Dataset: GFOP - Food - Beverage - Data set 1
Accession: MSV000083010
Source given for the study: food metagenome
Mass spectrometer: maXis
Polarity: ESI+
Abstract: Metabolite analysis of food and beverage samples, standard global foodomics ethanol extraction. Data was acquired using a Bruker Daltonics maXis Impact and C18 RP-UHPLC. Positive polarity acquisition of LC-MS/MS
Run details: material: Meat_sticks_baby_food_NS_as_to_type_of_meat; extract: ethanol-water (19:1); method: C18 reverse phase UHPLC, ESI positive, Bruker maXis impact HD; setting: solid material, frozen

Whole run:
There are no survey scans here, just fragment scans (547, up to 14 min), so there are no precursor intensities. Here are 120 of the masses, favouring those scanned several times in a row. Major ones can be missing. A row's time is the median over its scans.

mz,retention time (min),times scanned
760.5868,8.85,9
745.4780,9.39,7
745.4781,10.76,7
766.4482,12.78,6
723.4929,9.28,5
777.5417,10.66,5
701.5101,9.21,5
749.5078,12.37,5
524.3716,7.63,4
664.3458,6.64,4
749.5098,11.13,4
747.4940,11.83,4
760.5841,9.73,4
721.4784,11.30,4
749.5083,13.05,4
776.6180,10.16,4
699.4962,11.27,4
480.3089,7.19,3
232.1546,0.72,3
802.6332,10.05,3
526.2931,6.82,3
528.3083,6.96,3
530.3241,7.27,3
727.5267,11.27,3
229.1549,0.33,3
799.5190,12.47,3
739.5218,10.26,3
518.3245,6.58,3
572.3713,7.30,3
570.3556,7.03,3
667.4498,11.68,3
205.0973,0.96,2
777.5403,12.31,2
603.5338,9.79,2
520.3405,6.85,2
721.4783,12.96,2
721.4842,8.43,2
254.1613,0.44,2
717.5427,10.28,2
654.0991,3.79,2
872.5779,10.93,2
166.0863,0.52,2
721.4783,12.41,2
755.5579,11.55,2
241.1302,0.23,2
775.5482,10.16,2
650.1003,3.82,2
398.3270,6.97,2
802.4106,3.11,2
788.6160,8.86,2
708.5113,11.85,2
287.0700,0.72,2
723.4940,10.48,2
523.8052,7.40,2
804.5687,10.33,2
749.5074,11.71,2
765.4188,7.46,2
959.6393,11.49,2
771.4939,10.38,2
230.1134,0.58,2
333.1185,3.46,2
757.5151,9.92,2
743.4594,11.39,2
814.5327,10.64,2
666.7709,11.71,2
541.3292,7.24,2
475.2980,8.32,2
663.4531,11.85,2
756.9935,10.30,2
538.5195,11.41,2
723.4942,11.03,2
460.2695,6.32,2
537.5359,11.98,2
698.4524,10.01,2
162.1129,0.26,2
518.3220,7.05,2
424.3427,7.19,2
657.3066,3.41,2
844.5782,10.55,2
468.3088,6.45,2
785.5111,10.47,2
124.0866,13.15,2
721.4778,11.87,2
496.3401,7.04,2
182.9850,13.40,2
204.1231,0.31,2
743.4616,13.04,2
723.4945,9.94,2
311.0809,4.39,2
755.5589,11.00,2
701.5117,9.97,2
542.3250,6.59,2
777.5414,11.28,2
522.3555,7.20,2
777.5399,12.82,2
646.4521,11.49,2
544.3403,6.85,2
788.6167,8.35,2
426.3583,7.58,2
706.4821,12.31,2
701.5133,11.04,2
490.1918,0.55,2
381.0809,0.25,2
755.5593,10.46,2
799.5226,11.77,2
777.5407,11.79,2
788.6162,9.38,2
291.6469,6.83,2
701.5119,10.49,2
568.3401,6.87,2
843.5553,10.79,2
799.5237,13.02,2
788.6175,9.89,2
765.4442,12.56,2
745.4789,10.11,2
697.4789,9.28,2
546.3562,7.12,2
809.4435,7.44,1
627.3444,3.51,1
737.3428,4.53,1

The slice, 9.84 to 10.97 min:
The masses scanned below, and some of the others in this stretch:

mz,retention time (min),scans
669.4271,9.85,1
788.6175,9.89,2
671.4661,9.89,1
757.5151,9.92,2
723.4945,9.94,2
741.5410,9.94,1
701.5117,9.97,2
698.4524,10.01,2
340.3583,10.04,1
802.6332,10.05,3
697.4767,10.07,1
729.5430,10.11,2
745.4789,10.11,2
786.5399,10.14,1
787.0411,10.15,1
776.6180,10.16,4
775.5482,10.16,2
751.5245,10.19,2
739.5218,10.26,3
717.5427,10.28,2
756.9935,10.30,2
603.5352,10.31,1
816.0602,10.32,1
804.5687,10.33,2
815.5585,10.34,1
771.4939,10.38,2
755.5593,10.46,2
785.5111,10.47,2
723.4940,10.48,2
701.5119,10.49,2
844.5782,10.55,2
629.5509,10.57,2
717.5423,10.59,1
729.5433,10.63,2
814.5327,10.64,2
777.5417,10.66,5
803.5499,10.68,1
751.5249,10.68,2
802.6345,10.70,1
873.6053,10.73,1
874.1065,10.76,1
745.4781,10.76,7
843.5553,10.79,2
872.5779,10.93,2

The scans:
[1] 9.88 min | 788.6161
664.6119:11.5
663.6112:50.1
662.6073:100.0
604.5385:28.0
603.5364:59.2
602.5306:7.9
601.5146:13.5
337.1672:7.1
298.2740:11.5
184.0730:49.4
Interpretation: A weak lead: PC 36:1, C44H86NO8P, [M+H]+.
Peak assignments: 184.0730 C5H15NO4P+; 298.2740 C18H36NO2+; 662.6073 C42H80NO4+ (loss of C2H7O4P)

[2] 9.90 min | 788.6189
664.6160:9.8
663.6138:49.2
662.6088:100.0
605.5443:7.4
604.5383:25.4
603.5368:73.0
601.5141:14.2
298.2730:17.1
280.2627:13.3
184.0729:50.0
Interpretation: A weak lead: PC 36:1, C44H86NO8P, [M+H]+.
Peak assignments: 184.0729 C5H15NO4P+; 280.2627 C18H34NO+; 298.2730 C18H36NO2+; 662.6088 C42H80NO4+ (loss of C2H7O4P)

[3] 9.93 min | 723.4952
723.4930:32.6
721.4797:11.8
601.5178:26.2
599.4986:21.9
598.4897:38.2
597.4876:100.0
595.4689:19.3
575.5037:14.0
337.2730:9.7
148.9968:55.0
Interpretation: Tentative composition C39H73NaO8P+. This ion alone may not settle the call.
Peak assignments: 148.9968 C2H7NaO4P+; 337.2730 C21H37O3+; 575.5037 C37H67O4+ (loss of C2H6NaO4P); 599.4986 C37H68NaO4+ (loss of C2H5O4P); 601.5178 C37H70NaO4+ (loss of C2H3O4P); 723.4930 precursor

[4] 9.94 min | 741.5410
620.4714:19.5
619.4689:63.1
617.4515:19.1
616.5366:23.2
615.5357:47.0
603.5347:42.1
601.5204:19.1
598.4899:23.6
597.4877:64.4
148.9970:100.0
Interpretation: Unknown.

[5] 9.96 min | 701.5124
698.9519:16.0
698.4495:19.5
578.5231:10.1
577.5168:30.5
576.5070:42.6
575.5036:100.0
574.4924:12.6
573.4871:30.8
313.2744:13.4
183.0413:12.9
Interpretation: [M+H]+ of C39H73O8P; a weak lead is 1-palmitoyl-2-linoleoyl-glycero-3-phosphoethanol, CCCCCC=CCC=CCCCCCCCC(=O)OC(COC(=O)CCCCCCCCCCCCCCC)COP(=O)(O)OCC or something close to it. Class: Glycerophospholipids.
Peak assignments: 183.0413 C5H12O5P+; 313.2744 C19H37O3+; 573.4871 C37H65O4+; 575.5036 C37H67O4+ (loss of C2H7O4P); 577.5168 C37H69O4+ (loss of C2H5O4P)

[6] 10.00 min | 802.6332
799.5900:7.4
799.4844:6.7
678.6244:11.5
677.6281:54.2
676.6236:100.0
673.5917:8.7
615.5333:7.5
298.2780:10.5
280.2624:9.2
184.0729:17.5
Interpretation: A weak lead: PC 37:1, C45H88NO8P, [M+H]+.
Peak assignments: 184.0729 C5H15NO4P+; 280.2624 C18H34NO+; 676.6236 C43H82NO4+ (loss of C2H7O4P)

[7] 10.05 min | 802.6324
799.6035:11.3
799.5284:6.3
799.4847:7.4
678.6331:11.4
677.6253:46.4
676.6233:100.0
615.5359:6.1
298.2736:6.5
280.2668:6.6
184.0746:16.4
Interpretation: A weak lead: PC 37:1, C45H88NO8P, [M+H]+.
Peak assignments: 184.0746 C12H10NO+; 298.2736 C18H36NO2+; 676.6233 C43H82NO4+ (loss of C2H7O4P)

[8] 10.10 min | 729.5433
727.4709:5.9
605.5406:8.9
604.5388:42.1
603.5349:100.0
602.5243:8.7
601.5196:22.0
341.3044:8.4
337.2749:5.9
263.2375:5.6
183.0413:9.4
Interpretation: [M+H]+ of C41H77O8P; a weak lead is CCCCCC=CCC=CCCCCCCCC(=O)OC(COC(=O)CCCCCCCCCCCCCCCCC)COP(=O)(O)OCC or something close to it.
Peak assignments: 183.0413 C5H12O5P+; 263.2375 C18H31O+; 337.2749 C21H37O3+; 341.3044 C21H41O3+; 601.5196 C39H69O4+; 603.5349 C39H71O4+ (loss of C2H7O4P)

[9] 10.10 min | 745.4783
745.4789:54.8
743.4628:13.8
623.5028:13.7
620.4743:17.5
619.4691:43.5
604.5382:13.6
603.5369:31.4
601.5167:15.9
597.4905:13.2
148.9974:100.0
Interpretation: C41H71NaO8P+; most likely C41H71O8P as [M+Na]+. No structure assigned. Class: Glycerophospholipids.
Peak assignments: 148.9974 C2H7NaO4P+; 603.5369 C39H71O4+ (loss of C2NaO4P); 623.5028 C39H68NaO4+ (loss of C2H3O4P); 745.4789 precursor

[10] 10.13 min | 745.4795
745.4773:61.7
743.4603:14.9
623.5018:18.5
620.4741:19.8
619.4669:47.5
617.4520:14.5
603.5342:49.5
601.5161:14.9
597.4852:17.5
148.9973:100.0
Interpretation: C41H71NaO8P+; most likely C41H71O8P as [M+Na]+. No structure assigned. Class: Glycerophospholipids.
Peak assignments: 148.9973 C2H7NaO4P+; 603.5342 C39H71O4+ (loss of C2NaO4P); 623.5018 C39H68NaO4+ (loss of C2H3O4P); 745.4773 precursor

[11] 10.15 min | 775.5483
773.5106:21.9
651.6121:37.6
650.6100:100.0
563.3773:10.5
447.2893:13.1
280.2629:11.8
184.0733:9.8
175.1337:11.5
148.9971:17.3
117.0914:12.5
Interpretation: The ion is C42H80O10P+. A better scan would help confirm this. Much of the strong signal is not assigned to this ion.

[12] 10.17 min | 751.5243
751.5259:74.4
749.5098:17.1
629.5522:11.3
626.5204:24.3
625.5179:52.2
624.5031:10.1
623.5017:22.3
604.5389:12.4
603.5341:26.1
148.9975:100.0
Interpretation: C41H77NaO8P+; most likely C41H77O8P as [M+Na]+. No structure assigned. Class: Glycerophospholipids.
Peak assignments: 148.9975 C2H7NaO4P+; 751.5259 precursor

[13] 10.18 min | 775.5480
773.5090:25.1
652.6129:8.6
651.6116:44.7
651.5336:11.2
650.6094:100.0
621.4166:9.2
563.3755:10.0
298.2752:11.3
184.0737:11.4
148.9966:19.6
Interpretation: The ion is C42H80O10P+. A better scan would help confirm this. Much of the strong signal is not assigned to this ion.

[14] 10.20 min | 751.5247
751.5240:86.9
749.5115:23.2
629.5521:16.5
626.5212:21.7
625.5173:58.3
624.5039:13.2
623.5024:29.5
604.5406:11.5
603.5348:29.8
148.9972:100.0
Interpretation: C41H77NaO8P+; most likely C41H77O8P as [M+Na]+. No structure assigned. Class: Glycerophospholipids.
Peak assignments: 148.9972 C2H7NaO4P+; 603.5348 C39H71O4+ (loss of C2H6NaO4P); 751.5240 precursor

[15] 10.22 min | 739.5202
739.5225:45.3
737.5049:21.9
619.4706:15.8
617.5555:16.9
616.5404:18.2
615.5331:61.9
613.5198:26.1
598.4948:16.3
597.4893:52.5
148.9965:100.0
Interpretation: No annotation.

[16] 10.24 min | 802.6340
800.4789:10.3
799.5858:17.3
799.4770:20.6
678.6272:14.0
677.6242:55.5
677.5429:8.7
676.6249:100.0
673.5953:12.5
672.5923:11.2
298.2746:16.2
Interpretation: A weak lead: PC 37:1, C45H88NO8P, [M+H]+.
Peak assignments: 298.2746 C18H36NO2+; 672.5923 C43H78NO4+; 676.6249 C43H82NO4+ (loss of C2H7O4P)

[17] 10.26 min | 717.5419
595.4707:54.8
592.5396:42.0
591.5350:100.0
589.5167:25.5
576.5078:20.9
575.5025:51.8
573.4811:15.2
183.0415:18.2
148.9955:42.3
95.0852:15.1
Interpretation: A weak lead: PA 37:1, C40H77O8P, [M+H]+.
Peak assignments: 95.0852 C7H11+; 183.0415 C5H12O5P+; 575.5025 C37H67O4+; 589.5167 C38H69O4+; 591.5350 C38H71O4+ (loss of C2H7O4P)

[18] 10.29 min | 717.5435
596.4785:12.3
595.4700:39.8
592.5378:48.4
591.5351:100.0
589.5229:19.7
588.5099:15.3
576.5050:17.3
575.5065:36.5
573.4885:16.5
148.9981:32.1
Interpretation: A weak lead: PA 37:1, C40H77O8P, [M+H]+.
Peak assignments: 573.4885 C37H65O4+; 588.5099 C38H68O4+•; 591.5351 C38H71O4+ (loss of C2H7O4P)

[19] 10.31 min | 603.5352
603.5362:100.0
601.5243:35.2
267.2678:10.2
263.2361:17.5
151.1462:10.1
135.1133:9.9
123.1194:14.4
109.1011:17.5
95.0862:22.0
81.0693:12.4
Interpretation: Tentative composition C39H71O4+.
Peak assignments: 81.0693 C6H9+; 95.0862 C7H11+; 109.1011 C8H13+; 263.2361 C18H31O+; 267.2678 C18H35O+; 603.5362 precursor

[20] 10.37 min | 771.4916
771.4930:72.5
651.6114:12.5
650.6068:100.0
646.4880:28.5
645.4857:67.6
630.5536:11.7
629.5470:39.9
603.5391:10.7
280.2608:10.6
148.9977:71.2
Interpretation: C43H73NaO8P+; most likely C43H73O8P as [M+Na]+. No structure assigned.
Peak assignments: 148.9977 C2H7NaO4P+; 629.5470 C41H73O4+ (loss of C2NaO4P); 771.4930 precursor

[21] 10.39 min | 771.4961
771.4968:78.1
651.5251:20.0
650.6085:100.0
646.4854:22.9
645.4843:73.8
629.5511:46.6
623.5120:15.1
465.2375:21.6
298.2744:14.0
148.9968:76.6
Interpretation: C43H73NaO8P+; most likely C43H73O8P as [M+Na]+. No structure assigned.
Peak assignments: 148.9968 C2H7NaO4P+; 465.2375 C23H39NaO6P+; 629.5511 C41H73O4+ (loss of C2NaO4P); 771.4968 precursor

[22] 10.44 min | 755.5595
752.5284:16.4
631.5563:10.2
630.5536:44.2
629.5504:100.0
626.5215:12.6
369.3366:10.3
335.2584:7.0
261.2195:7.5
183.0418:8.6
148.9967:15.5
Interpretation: C43H80O8P+; most likely C43H79O8P as [M+H]+. No structure assigned. Class: Glycerophospholipids. A better scan would help confirm this.
Peak assignments: 183.0418 C5H12O5P+; 335.2584 C21H35O3+; 369.3366 C23H45O3+; 629.5504 C41H73O4+ (loss of C2H7O4P)

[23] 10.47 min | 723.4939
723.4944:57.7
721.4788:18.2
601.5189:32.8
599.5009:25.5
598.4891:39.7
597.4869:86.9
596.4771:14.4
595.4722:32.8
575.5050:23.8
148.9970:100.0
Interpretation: [M+Na]+ of C39H73O8P; a weak lead is CCCCCC=CCC=CCCCCCCCC(=O)OCC(COP(=O)(O)OCC)OC(=O)CCCCCCCCCCCCCCC or something close to it. Class: Glycerophospholipids. This ion alone may not settle the call.
Peak assignments: 148.9970 C2H7NaO4P+; 575.5050 C37H67O4+ (loss of C2H6NaO4P); 599.5009 C37H68NaO4+ (loss of C2H5O4P); 601.5189 C37H70NaO4+ (loss of C2H3O4P); 723.4944 precursor

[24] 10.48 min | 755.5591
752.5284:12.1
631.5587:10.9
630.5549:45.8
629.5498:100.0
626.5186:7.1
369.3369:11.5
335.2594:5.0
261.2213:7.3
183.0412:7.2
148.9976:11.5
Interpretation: C43H80O8P+; most likely C43H79O8P as [M+H]+. No structure assigned. Class: Glycerophospholipids.
Peak assignments: 183.0412 C5H12O5P+; 261.2213 C18H29O+; 335.2594 C21H35O3+; 369.3369 C23H45O3+; 629.5498 C41H73O4+ (loss of C2H7O4P)

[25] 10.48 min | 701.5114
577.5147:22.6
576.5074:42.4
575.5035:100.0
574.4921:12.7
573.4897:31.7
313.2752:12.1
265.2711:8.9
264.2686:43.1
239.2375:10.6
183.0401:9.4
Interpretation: Appears at about the same time as scan 23, and together they fit one molecule, C39H73O8P, as [M+Na]+ there and [M+H]+ here. [M+H]+ of C39H73O8P; a weak lead is CCCCCC=CCC=CCCCCCCCC(=O)OCC(COP(=O)(O)OCC)OC(=O)CCCCCCCCCCCCCCC or something close to it. Class: Glycerophospholipids. A better scan would help confirm this.
Peak assignments: 239.2375 C16H31O+; 573.4897 C37H65O4+; 575.5035 C37H67O4+ (loss of C2H7O4P)

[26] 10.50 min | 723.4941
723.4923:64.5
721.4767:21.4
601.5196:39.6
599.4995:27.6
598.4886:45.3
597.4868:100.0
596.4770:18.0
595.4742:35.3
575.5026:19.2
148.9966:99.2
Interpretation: [M+Na]+ of C39H73O8P; a weak lead is CCCCCC=CCC=CCCCCCCCC(=O)OCC(COP(=O)(O)OCC)OC(=O)CCCCCCCCCCCCCCC or something close to it. Class: Glycerophospholipids. This ion alone may not settle the call.
Peak assignments: 148.9966 C2H7NaO4P+; 599.4995 C37H68NaO4+ (loss of C2H5O4P); 723.4923 precursor

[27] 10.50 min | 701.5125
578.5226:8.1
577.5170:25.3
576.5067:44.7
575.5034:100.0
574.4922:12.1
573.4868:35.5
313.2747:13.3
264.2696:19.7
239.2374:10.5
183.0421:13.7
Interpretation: Elutes with scan 23, and the two masses fit one molecule, C39H73O8P, as [M+Na]+ there and [M+H]+ here. Without that clue: [M+H]+ of C39H73O8P; a weak lead is 1-palmitoyl-2-linoleoyl-glycero-3-phosphoethanol, CCCCCC=CCC=CCCCCCCCC(=O)OC(COC(=O)CCCCCCCCCCCCCCC)COP(=O)(O)OCC or something close to it. Class: Glycerophospholipids.
Peak assignments: 183.0421 C5H12O5P+; 239.2374 C16H31O+; 313.2747 C19H37O3+; 573.4868 C37H65O4+; 575.5034 C37H67O4+ (loss of C2H7O4P); 577.5170 C37H69O4+ (loss of C2H5O4P)

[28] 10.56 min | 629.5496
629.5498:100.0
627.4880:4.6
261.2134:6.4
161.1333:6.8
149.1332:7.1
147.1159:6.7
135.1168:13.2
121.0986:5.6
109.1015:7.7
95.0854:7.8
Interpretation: Tentative composition C41H73O4+.
Peak assignments: 95.0854 C7H11+; 109.1015 C8H13+; 135.1168 C10H15+; 147.1159 C11H15+; 149.1332 C11H17+; 161.1333 C12H17+; 629.5498 precursor

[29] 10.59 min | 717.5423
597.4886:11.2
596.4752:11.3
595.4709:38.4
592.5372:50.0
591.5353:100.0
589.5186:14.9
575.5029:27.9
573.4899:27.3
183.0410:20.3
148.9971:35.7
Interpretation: A weak lead: PA 37:1, C40H77O8P, [M+H]+.
Peak assignments: 183.0410 C5H12O5P+; 573.4899 C37H65O4+; 575.5029 C37H67O4+; 589.5186 C38H69O4+; 591.5353 C38H71O4+ (loss of C2H7O4P); 597.4886 C39H65O4+

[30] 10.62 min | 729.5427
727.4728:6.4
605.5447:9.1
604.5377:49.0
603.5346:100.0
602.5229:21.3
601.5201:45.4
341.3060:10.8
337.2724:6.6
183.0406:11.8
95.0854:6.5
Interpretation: [M+H]+ of C41H77O8P; a weak lead is CCCCCC=CCC=CCCCCCCCC(=O)OC(COC(=O)CCCCCCCCCCCCCCCCC)COP(=O)(O)OCC or something close to it.
Peak assignments: 95.0854 C7H11+; 183.0406 C5H12O5P+; 337.2724 C21H37O3+; 341.3060 C21H41O3+; 601.5201 C39H69O4+; 603.5346 C39H71O4+ (loss of C2H7O4P)

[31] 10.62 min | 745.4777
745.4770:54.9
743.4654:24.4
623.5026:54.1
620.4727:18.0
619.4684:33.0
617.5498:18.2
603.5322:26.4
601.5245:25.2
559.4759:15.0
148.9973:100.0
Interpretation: Tentative composition C41H71NaO8P+.
Peak assignments: 148.9973 C2H7NaO4P+; 603.5322 C39H71O4+ (loss of C2NaO4P); 623.5026 C39H68NaO4+ (loss of C2H3O4P); 745.4770 precursor

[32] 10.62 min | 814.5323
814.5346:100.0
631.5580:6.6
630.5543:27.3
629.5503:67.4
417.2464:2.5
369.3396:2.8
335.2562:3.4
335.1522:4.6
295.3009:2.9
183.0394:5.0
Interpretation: Tentative composition C45H78NNaO8P+.
Peak assignments: 335.2562 C19H36NaO3+; 814.5346 precursor

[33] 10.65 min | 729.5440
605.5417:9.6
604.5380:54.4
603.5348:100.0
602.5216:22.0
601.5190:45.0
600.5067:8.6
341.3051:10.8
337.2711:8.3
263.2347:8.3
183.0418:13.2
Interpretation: [M+H]+ of C41H77O8P; a weak lead is CCCCCC=CCC=CCCCCCCCC(=O)OC(COC(=O)CCCCCCCCCCCCCCCCC)COP(=O)(O)OCC or something close to it.
Peak assignments: 183.0418 C5H12O5P+; 341.3051 C21H41O3+; 601.5190 C39H69O4+; 603.5348 C39H71O4+ (loss of C2H7O4P)

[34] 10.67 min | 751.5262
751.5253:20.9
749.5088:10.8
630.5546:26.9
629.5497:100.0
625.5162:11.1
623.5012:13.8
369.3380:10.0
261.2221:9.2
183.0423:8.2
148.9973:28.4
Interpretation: [M+Na]+ of C41H77O8P; a weak lead is CCCCCC=CCC=CCCCCCCCC(=O)OC(COC(=O)CCCCCCCCCCCCCCCCC)COP(=O)(O)OCC or something close to it.
Peak assignments: 148.9973 C2H7NaO4P+; 261.2221 C18H29O+; 629.5497 C39H74NaO4+ (loss of C2H3O4P); 751.5253 precursor

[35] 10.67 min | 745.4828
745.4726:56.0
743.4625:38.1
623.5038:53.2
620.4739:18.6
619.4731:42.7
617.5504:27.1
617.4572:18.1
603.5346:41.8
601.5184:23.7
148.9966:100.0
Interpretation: Tentative composition C41H71NaO8P+.

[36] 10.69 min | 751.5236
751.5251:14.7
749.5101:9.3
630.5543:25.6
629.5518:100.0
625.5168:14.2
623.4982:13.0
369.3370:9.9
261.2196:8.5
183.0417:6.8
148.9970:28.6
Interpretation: Tentative composition C41H77NaO8P+.

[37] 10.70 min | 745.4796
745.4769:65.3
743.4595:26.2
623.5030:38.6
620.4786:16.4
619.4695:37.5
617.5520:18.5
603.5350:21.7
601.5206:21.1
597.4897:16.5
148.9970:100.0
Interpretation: Tentative composition C41H71NaO8P+.
Peak assignments: 148.9970 C2H7NaO4P+; 597.4897 C39H65O4+ (loss of C2H6NaO4P); 601.5206 C39H69O4+ (loss of C2H2NaO4P); 603.5350 C39H71O4+ (loss of C2NaO4P); 623.5030 C39H68NaO4+ (loss of C2H3O4P); 745.4769 precursor

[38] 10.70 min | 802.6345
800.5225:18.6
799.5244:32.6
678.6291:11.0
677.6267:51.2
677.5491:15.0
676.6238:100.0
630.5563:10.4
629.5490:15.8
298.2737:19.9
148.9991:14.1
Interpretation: A weak lead: PC 37:1, C45H88NO8P, [M+H]+.
Peak assignments: 148.9991 C4H6O4P+; 298.2737 C18H36NO2+; 630.5563 C37H77NO4P+ (loss of C8H12O4); 676.6238 C43H82NO4+ (loss of C2H7O4P); 677.5491 C38H78O7P+ (loss of C7H11NO)

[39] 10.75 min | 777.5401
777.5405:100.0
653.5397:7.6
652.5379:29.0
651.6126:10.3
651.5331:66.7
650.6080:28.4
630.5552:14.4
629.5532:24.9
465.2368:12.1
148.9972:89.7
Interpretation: C43H79NaO8P+; most likely C43H79O8P as [M+Na]+. No structure assigned. Class: Glycerophospholipids.
Peak assignments: 148.9972 C2H7NaO4P+; 465.2368 C23H39NaO6P+; 777.5405 precursor

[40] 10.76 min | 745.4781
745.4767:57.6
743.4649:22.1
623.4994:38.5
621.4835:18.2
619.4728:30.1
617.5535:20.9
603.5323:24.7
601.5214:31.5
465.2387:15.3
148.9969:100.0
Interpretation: Tentative composition C41H71NaO8P+.
Peak assignments: 148.9969 C2H7NaO4P+; 601.5214 C39H69O4+ (loss of C2H2NaO4P); 603.5323 C39H71O4+ (loss of C2NaO4P); 621.4835 C39H66NaO4+ (loss of C2H5O4P); 623.4994 C39H68NaO4+ (loss of C2H3O4P); 745.4767 precursor

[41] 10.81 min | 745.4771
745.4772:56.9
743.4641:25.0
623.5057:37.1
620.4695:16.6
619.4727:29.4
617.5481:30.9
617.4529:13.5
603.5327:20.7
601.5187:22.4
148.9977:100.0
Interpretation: Tentative composition C41H71NaO8P+.
Peak assignments: 148.9977 C2H7NaO4P+; 603.5327 C39H71O4+ (loss of C2NaO4P); 745.4772 precursor

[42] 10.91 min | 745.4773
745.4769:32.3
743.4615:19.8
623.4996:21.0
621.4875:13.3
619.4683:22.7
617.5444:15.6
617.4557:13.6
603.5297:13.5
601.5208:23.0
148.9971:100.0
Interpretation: Tentative composition C41H71NaO8P+.
Peak assignments: 148.9971 C2H7NaO4P+; 601.5208 C39H69O4+ (loss of C2H2NaO4P); 621.4875 C39H66NaO4+ (loss of C2H5O4P); 623.4996 C39H68NaO4+ (loss of C2H3O4P); 745.4769 precursor

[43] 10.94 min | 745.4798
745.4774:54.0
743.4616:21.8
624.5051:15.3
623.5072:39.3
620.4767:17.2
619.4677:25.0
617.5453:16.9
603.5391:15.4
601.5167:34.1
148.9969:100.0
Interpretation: Tentative composition C41H71NaO8P+.

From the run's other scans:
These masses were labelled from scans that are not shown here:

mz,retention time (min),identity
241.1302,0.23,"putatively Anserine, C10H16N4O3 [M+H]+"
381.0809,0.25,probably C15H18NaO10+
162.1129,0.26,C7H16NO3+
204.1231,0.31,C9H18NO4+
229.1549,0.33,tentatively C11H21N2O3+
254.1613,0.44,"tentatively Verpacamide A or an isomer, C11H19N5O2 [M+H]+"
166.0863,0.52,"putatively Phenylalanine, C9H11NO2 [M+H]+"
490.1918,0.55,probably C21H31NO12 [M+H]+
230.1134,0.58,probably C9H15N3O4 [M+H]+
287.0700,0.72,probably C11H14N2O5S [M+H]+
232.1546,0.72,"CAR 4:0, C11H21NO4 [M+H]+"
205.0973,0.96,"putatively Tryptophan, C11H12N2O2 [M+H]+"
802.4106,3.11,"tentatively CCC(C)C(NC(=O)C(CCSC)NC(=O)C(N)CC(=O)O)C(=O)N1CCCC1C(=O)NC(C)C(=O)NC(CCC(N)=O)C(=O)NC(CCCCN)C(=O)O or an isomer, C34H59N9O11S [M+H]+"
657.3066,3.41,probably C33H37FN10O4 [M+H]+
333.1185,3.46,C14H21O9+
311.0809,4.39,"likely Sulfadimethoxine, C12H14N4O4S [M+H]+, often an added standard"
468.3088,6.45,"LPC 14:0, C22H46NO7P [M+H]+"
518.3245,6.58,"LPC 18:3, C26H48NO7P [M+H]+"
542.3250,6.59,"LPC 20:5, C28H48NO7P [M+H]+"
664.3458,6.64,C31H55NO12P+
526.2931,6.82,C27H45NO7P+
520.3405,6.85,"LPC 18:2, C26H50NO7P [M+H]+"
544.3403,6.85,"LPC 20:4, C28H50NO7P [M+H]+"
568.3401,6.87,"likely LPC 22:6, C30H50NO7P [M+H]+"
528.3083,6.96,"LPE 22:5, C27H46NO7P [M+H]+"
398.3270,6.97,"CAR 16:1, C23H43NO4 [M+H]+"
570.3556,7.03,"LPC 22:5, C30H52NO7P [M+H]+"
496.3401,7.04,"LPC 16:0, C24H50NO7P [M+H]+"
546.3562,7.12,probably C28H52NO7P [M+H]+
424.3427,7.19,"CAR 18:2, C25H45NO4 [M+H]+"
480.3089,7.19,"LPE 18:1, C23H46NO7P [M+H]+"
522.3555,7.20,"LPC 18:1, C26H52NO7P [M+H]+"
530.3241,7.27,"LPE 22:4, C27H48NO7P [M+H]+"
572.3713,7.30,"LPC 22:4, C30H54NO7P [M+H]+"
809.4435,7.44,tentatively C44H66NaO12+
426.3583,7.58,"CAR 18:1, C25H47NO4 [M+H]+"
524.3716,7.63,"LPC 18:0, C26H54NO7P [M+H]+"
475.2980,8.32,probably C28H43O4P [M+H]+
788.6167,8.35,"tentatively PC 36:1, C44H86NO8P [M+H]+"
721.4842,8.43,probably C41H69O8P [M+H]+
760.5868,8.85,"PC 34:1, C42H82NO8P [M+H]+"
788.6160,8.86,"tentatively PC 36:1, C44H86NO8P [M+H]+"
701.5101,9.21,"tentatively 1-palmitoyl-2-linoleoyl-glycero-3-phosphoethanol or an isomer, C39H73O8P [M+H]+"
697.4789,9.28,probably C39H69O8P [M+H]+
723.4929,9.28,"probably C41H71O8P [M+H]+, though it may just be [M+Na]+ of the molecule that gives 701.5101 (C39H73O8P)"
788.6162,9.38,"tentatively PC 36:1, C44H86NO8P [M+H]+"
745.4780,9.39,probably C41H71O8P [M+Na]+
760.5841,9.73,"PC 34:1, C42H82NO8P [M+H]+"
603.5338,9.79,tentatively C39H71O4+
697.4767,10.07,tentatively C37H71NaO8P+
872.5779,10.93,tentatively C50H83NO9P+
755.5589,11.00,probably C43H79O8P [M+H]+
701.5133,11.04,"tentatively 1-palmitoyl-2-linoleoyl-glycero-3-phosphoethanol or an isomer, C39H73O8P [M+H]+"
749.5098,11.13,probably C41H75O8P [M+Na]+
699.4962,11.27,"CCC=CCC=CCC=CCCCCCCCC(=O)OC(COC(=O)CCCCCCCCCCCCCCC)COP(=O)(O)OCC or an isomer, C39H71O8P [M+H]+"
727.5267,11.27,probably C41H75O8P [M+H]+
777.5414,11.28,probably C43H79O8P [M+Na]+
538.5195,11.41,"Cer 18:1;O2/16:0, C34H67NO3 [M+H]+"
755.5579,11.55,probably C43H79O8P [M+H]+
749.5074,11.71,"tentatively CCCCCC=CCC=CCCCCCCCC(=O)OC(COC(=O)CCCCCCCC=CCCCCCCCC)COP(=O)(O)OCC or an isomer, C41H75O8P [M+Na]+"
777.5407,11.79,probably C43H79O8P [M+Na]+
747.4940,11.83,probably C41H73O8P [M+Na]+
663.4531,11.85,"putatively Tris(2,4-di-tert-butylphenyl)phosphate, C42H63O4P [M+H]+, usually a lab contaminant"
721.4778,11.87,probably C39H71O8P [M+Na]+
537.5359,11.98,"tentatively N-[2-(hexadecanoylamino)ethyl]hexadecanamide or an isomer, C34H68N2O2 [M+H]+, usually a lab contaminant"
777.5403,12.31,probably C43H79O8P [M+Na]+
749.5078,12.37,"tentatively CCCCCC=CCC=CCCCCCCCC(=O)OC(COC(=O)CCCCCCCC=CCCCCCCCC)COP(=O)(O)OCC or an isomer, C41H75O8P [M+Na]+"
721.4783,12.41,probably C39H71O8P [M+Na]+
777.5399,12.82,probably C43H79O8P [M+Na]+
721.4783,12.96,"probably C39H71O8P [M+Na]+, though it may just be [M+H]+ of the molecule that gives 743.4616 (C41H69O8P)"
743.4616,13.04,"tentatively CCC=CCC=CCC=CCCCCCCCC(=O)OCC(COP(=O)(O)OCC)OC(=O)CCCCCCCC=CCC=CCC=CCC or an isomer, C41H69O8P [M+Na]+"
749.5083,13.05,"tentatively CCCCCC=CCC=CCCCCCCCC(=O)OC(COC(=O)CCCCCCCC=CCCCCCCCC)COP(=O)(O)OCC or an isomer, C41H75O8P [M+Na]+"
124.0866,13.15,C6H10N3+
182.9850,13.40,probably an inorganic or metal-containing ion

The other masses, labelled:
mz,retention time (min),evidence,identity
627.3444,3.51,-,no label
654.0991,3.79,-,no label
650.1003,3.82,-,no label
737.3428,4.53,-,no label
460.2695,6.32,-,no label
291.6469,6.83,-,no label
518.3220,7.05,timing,probably [M+Na]+ of the molecule that gives 496.3401 (LPC 16:0)
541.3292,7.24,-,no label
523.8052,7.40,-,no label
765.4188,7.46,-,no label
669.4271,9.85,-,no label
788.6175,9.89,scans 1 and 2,"tentatively PC 36:1, C44H86NO8P [M+H]+"
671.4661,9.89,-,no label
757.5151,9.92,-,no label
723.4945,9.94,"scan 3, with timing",probably [M+Na]+ of the molecule that gives 701.5117 (C39H73O8P)
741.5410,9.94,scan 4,no label
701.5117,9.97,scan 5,"tentatively 1-palmitoyl-2-linoleoyl-glycero-3-phosphoethanol or an isomer, C39H73O8P [M+H]+"
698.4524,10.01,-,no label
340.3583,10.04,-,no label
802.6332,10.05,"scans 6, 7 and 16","tentatively PC 37:1, C45H88NO8P [M+H]+"
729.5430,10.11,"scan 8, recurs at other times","tentatively CCCCCC=CCC=CCCCCCCCC(=O)OC(COC(=O)CCCCCCCCCCCCCCCCC)COP(=O)(O)OCC or an isomer, C41H77O8P [M+H]+ (perhaps background, or a peak's tail)"
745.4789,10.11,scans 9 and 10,probably C41H71O8P [M+Na]+
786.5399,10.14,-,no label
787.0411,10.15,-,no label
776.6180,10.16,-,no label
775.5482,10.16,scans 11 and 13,probably C42H80O10P+ (the spectrum may be mixed)
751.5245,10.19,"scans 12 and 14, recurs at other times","probably C41H77O8P [M+Na]+ (perhaps background, or a peak's tail)"
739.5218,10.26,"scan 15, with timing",probably [M+Na]+ of the molecule that gives 717.5427 (tentatively PA 37:1)
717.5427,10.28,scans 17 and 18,"tentatively PA 37:1, C40H77O8P [M+H]+"
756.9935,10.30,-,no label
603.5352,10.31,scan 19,tentatively C39H71O4+
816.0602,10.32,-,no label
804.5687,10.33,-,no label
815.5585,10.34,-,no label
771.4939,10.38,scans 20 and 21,probably C43H73O8P [M+Na]+
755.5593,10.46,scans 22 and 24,probably C43H79O8P [M+H]+
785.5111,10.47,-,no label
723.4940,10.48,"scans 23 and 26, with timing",probably [M+Na]+ of the molecule that gives 701.5119 (C39H73O8P)
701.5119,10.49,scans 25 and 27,"tentatively CCCCCC=CCC=CCCCCCCCC(=O)OCC(COP(=O)(O)OCC)OC(=O)CCCCCCCCCCCCCCC or an isomer, C39H73O8P [M+H]+"
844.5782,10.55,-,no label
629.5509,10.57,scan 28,tentatively C41H73O4+
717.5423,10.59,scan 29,"tentatively PA 37:1, C40H77O8P [M+H]+"
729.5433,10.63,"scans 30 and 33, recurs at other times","tentatively CCCCCC=CCC=CCCCCCCCC(=O)OC(COC(=O)CCCCCCCCCCCCCCCCC)COP(=O)(O)OCC or an isomer, C41H77O8P [M+H]+ (perhaps background, or a peak's tail)"
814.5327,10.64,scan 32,tentatively C45H78NNaO8P+
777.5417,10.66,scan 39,probably C43H79O8P [M+Na]+
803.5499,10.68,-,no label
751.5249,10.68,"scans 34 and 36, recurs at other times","tentatively CCCCCC=CCC=CCCCCCCCC(=O)OC(COC(=O)CCCCCCCCCCCCCCCCC)COP(=O)(O)OCC or an isomer, C41H77O8P [M+Na]+ (perhaps background, or a peak's tail)"
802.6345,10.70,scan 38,"tentatively PC 37:1, C45H88NO8P [M+H]+"
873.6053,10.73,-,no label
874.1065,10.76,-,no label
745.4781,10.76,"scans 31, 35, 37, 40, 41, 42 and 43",tentatively C41H71NaO8P+
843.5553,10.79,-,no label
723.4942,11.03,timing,probably [M+Na]+ of the molecule that gives 701.5133 (C39H73O8P)
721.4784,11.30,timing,probably [M+Na]+ of the molecule that gives 699.4962 (C39H71O8P)
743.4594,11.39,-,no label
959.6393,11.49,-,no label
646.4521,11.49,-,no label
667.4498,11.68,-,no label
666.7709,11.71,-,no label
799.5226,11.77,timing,probably [M+2Na-H]+ of the molecule that gives 777.5407 (C43H79O8P)
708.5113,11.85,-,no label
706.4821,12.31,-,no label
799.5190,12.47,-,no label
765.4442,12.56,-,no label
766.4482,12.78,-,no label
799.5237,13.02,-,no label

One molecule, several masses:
- At 7.04 min, 2 masses probably come from one molecule, LPC 16:0 (C24H50NO7P): 496.3401 [M+H]+ and 518.3220 [M+Na]+.
- At 9.97 min, 2 masses probably come from one molecule, tentatively 1-palmitoyl-2-linoleoyl-glycero-3-phosphoethanol or an isomer (C39H73O8P): 701.5117 [M+H]+ and 723.4945 [M+Na]+.
- At 10.28 min, 2 masses probably come from one molecule, tentatively PA 37:1 (C40H77O8P): 717.5427 [M+H]+ and 739.5218 [M+Na]+.
- At 10.49 min, 2 masses probably come from one molecule, tentatively CCCCCC=CCC=CCCCCCCCC(=O)OCC(COP(=O)(O)OCC)OC(=O)CCCCCCCCCCCCCCC or an isomer (C39H73O8P): 701.5119 [M+H]+ and 723.4940 [M+Na]+.
- At 11.04 min, 2 masses probably come from one molecule, tentatively 1-palmitoyl-2-linoleoyl-glycero-3-phosphoethanol or an isomer (C39H73O8P): 701.5133 [M+H]+ and 723.4942 [M+Na]+.
- At 11.27 min, 2 masses probably come from one molecule, CCC=CCC=CCC=CCCCCCCCC(=O)OC(COC(=O)CCCCCCCCCCCCCCC)COP(=O)(O)OCC or an isomer (C39H71O8P): 699.4962 [M+H]+ and 721.4784 [M+Na]+.
- At 11.79 min, 2 masses probably come from one molecule, C43H79O8P: 777.5407 [M+Na]+ and 799.5226 [M+2Na-H]+.